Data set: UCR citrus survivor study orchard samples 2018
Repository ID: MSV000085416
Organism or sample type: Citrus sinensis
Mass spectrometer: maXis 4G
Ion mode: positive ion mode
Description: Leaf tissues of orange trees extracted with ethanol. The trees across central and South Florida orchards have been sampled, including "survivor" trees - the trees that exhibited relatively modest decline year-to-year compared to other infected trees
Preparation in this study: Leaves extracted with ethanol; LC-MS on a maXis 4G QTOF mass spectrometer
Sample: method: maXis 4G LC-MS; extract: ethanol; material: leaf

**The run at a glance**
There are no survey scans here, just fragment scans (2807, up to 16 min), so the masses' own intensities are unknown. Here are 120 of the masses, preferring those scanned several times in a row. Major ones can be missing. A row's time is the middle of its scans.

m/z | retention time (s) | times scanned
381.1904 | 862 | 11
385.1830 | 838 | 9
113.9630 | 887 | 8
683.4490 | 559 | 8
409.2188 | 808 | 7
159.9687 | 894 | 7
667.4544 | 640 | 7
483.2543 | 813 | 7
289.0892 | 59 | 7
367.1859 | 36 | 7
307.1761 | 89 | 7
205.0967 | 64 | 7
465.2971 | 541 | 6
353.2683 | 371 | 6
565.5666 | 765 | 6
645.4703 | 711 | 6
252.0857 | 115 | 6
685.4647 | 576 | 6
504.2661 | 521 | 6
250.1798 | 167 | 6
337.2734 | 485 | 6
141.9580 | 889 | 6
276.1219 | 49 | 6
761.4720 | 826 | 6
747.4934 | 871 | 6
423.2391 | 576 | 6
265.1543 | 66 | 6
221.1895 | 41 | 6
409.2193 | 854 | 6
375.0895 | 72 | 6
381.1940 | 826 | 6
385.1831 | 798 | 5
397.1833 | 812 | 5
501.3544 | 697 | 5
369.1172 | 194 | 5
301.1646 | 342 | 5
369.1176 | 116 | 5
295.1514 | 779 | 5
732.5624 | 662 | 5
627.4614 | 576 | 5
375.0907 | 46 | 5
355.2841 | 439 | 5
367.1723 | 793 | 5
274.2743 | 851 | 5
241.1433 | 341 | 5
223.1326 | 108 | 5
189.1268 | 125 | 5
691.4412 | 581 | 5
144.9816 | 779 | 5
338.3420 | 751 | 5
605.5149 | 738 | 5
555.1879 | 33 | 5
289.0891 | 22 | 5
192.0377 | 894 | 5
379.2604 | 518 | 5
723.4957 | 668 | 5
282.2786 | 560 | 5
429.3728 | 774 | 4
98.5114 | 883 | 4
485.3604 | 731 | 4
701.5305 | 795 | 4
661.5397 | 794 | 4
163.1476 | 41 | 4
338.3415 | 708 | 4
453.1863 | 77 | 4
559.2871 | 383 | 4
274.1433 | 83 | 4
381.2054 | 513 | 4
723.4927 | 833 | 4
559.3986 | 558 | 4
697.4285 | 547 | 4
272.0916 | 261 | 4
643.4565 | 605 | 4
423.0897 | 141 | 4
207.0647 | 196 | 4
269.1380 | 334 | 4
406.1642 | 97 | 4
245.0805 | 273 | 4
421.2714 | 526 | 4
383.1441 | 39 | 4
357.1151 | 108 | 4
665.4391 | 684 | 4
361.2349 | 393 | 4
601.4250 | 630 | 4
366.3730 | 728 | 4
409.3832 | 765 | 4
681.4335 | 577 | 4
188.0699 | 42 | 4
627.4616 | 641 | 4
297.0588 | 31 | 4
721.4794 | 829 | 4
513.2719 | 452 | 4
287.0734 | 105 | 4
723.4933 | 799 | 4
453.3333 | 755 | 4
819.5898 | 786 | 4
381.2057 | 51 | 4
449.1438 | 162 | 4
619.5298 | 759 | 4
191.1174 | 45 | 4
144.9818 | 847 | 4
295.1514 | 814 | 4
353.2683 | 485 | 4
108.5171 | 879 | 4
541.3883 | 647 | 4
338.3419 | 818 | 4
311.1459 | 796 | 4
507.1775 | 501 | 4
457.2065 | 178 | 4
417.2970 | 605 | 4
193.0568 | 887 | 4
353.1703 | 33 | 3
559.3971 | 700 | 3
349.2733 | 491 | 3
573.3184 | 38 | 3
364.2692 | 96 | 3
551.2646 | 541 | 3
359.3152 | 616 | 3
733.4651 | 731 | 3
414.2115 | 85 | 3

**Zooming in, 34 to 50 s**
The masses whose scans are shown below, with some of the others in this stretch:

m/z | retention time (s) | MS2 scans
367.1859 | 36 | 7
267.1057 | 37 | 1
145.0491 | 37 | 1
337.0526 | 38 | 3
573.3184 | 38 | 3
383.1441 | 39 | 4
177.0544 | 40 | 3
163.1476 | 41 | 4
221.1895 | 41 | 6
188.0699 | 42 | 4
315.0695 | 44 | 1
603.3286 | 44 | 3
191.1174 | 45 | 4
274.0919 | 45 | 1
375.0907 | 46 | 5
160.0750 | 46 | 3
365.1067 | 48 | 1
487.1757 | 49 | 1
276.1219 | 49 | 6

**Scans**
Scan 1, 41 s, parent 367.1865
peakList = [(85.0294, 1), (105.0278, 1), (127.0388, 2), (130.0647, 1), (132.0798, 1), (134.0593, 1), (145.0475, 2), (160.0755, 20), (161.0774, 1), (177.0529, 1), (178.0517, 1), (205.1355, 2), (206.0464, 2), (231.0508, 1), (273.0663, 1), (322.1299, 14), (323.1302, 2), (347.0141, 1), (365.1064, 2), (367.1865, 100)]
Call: Ion formula C18H27N2O6+; adduct and structure open. A better scan would help confirm this.

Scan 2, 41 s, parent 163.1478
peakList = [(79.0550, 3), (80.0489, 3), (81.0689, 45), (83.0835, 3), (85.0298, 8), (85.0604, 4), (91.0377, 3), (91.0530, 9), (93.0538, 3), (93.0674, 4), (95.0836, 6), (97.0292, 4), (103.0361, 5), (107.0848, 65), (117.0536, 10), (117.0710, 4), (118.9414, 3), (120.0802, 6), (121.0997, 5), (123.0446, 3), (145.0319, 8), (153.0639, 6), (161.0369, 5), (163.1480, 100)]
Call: Ion formula C12H19+; adduct and structure open. A better scan would help confirm this.
Peak formulas, by exact mass:
  m/z 81.0689 C6H9+ (C6H10 lost)
  m/z 91.0530 C7H7+ (C5H12 lost)
  m/z 107.0848 C8H11+ (C4H8 lost)
  m/z 163.1480 C12H19+ precursor

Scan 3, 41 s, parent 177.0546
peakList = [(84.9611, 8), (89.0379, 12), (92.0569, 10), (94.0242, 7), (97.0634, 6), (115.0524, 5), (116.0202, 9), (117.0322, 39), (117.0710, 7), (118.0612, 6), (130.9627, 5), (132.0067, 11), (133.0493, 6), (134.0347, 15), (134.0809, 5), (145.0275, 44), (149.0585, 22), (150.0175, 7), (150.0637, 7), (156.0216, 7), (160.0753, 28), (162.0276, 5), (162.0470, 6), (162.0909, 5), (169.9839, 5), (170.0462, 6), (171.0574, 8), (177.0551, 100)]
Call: Ion formula C10H9O3+; adduct and structure open. May be an in-source fragment.

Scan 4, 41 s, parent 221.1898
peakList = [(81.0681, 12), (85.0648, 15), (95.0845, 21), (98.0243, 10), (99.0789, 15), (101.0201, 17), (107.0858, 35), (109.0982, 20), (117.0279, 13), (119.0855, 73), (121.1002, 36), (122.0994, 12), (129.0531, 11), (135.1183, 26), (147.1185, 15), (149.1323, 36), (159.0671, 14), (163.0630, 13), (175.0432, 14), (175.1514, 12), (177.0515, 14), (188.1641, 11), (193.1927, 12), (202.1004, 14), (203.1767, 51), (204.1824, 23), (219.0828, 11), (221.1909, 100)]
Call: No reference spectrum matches. No formula scored well. By mass alone: 149.1323 C11H17+, 121.1002 C9H13+, 119.0855 C9H11+, 85.0648 C5H9O+.

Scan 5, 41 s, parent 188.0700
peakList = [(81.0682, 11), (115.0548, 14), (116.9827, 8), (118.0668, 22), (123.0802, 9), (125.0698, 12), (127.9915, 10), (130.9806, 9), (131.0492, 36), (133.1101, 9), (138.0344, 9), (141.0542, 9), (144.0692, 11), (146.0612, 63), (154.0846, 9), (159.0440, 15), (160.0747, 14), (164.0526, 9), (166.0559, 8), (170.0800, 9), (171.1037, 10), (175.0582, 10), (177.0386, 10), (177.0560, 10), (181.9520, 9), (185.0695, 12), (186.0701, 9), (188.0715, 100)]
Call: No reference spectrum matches. No formula scored well. Neutral losses: CO to 160.0747. By mass alone: 123.0802 C8H11O+.

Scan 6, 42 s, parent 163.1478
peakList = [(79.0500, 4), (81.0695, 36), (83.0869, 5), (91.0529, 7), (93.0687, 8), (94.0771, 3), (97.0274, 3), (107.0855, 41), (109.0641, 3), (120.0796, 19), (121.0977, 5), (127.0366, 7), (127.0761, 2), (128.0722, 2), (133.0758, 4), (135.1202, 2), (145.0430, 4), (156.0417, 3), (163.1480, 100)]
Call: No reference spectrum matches. No formula scored well. Neutral losses: C4H8 to 107.0855. By mass alone: 107.0855 C8H11+, 81.0695 C6H9+.

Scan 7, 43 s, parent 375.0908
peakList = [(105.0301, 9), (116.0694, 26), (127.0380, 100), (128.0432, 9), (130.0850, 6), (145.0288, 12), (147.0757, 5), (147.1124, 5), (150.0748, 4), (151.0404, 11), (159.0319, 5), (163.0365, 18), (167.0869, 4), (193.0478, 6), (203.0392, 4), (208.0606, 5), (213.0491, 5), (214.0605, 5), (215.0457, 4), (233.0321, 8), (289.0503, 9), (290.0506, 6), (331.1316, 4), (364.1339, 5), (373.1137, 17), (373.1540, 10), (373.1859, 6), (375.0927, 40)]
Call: Tentative composition C15H19O11+. A better scan would help confirm this.
Peak formulas, by exact mass:
  m/z 127.0380 C6H7O3+
  m/z 145.0288 C9H5O2+
  m/z 375.0927 C15H19O11+ precursor

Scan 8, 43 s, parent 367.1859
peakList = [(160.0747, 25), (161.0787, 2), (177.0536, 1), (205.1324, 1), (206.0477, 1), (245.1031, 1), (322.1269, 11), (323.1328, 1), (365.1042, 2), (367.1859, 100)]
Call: [M+H]+ of C18H26N2O6; a weak lead is CN(C)CCc1c[nH]c2ccc(OC3OC(CO)C(O)C(O)C3O)cc12 or something close to it.
Peak formulas, by exact mass:
  m/z 160.0747 C10H10NO+
  m/z 177.0536 C10H9O3+
  m/z 205.1324 C12H17N2O+
  m/z 322.1269 C16H20NO6+ (C2H7N lost)
  m/z 367.1859 C18H27N2O6+ precursor

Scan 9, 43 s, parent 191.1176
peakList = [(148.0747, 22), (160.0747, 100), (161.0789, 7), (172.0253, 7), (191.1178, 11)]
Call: Ion C11H15N2O+, likely [M+H]+ of C11H14N2O; structure open. Class: Indoles and derivatives. A better scan would help confirm this.
Possible structures for C11H14N2O [M+H]+ (probability):
  N-Methylserotonin, CNCCc1c[nH]c2ccc(O)cc12, p=0.29
  Norpsilocin, CNCCc1c[nH]c2cccc(O)c12, p=0.20
  something else, p=0.51
Peak formulas, by exact mass:
  m/z 148.0747 C9H10NO+ (C2H5N lost)
  m/z 160.0747 C10H10NO+ (CH5N lost)
  m/z 191.1178 C11H15N2O+ precursor

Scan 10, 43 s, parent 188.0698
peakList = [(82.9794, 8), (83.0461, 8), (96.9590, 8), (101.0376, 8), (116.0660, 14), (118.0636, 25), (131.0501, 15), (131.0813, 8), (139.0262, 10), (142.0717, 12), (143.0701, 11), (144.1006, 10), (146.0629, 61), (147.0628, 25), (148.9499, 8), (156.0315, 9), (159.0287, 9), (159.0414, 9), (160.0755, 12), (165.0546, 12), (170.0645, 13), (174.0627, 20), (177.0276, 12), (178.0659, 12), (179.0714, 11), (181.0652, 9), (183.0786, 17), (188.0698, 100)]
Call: Ion formula C11H10NO2+; adduct and structure open. A better scan would help confirm this. Much of the strong signal is not assigned to this ion.

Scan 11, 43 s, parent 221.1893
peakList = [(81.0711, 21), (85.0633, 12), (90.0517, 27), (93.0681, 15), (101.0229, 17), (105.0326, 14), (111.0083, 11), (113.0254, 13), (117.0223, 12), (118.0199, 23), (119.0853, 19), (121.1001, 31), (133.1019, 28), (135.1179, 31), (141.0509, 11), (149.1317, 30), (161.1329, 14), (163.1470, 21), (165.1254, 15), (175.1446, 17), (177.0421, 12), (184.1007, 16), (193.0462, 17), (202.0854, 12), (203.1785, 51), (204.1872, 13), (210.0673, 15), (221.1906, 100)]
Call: Ion formula C15H25O+; adduct and structure open.

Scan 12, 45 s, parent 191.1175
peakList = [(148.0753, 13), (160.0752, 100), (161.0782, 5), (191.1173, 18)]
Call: Ion C11H15N2O+, likely [M+H]+ of C11H14N2O; structure open. Class: Indoles and derivatives. A better scan would help confirm this.
Possible structures for C11H14N2O [M+H]+ (probability):
  N-Methylserotonin, CNCCc1c[nH]c2ccc(O)cc12, p=0.30
  Norpsilocin, CNCCc1c[nH]c2cccc(O)c12, p=0.14
  something else, p=0.56
Peak formulas, by exact mass:
  m/z 148.0753 C9H10NO+ (C2H5N lost)
  m/z 160.0752 C10H10NO+ (CH5N lost)
  m/z 191.1173 C11H15N2O+ precursor

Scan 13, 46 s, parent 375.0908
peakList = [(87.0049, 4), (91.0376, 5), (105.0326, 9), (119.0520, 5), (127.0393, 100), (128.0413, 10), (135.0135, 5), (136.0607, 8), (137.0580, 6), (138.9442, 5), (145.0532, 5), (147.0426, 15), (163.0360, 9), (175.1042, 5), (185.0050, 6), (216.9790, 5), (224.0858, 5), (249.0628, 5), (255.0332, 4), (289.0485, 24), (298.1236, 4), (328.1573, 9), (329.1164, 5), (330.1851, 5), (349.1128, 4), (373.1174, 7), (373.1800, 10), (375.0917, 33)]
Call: Tentative composition C15H19O11+. A better scan would help confirm this.
Peak formulas, by exact mass:
  m/z 105.0326 C7H5O+
  m/z 127.0393 C6H7O3+
  m/z 147.0426 C9H7O2+
  m/z 255.0332 C7H11O10+
  m/z 375.0917 C15H19O11+ precursor

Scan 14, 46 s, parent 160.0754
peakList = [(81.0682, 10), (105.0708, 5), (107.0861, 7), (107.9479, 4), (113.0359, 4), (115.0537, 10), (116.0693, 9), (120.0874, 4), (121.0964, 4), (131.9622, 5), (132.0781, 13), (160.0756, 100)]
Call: Tentative composition C10H10NO+. May be an in-source fragment.

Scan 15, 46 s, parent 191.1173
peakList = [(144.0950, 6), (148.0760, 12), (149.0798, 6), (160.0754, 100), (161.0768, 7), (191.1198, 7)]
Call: Ion C11H15N2O+, likely [M+H]+ of C11H14N2O; structure open. A better scan would help confirm this.
Possible structures for C11H14N2O [M+H]+ (probability):
  N-Methylserotonin, CNCCc1c[nH]c2ccc(O)cc12, p=0.30
  Norpsilocin, CNCCc1c[nH]c2cccc(O)c12, p=0.17
  something else, p=0.53
Peak formulas, by exact mass:
  m/z 148.0760 C9H10NO+ (C2H5N lost)
  m/z 160.0754 C10H10NO+ (CH5N lost)

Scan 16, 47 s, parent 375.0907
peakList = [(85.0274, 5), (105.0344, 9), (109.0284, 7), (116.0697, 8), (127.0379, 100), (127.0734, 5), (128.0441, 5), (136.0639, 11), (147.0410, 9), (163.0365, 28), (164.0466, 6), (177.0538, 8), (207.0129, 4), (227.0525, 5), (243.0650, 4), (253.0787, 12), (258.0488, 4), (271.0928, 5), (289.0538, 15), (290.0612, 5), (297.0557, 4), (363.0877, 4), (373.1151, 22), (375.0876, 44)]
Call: Tentative composition C15H19O11+. A better scan would help confirm this.
Peak formulas, by exact mass:
  m/z 85.0274 C4H5O2+
  m/z 109.0284 C6H5O2+
  m/z 127.0379 C6H7O3+
  m/z 177.0538 C10H9O3+
  m/z 207.0129 C6H7O8+
  m/z 243.0650 C14H11O4+
  m/z 289.0538 C11H13O9+ (C4H6O2 lost)
  m/z 375.0876 C15H19O11+ precursor

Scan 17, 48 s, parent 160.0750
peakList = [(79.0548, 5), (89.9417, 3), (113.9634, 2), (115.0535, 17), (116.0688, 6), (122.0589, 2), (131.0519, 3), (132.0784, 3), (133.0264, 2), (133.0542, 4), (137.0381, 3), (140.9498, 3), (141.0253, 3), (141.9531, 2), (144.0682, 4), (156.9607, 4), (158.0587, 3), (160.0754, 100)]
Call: Tentative composition C10H10NO+.

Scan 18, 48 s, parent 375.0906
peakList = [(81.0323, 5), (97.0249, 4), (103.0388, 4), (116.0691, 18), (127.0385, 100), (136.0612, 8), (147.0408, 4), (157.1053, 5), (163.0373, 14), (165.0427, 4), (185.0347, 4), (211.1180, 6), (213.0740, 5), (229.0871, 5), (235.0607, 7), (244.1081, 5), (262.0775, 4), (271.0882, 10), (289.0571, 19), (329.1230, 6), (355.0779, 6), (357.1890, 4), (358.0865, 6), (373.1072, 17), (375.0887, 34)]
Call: Tentative composition C15H19O11+.
Peak formulas, by exact mass:
  m/z 81.0323 C5H5O+
  m/z 103.0388 C4H7O3+
  m/z 127.0385 C6H7O3+
  m/z 213.0740 C10H13O5+
  m/z 375.0887 C15H19O11+ precursor

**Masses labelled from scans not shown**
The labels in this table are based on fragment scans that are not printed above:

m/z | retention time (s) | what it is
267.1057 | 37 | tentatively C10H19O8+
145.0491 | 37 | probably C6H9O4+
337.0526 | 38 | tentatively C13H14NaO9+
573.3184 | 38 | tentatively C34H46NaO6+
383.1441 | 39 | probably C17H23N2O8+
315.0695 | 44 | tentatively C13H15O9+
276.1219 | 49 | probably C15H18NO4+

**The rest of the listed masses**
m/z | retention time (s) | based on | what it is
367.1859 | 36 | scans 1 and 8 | tentatively CN(C)CCc1c[nH]c2ccc(OC3OC(CO)C(O)C(O)C3O)cc12 or an isomer, C18H26N2O6 [M+H]+
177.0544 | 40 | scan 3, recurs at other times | probably C10H9O3+ (perhaps background, or a peak's tail)
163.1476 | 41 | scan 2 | probably C12H19+
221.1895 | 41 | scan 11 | probably C15H25O+
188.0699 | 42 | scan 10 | probably C11H10NO2+ (the spectrum may be mixed)
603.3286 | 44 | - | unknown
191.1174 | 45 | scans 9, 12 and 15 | probably C11H14N2O [M+H]+
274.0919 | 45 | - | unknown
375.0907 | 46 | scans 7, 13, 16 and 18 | tentatively C15H19O11+
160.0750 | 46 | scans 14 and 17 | tentatively C10H10NO+
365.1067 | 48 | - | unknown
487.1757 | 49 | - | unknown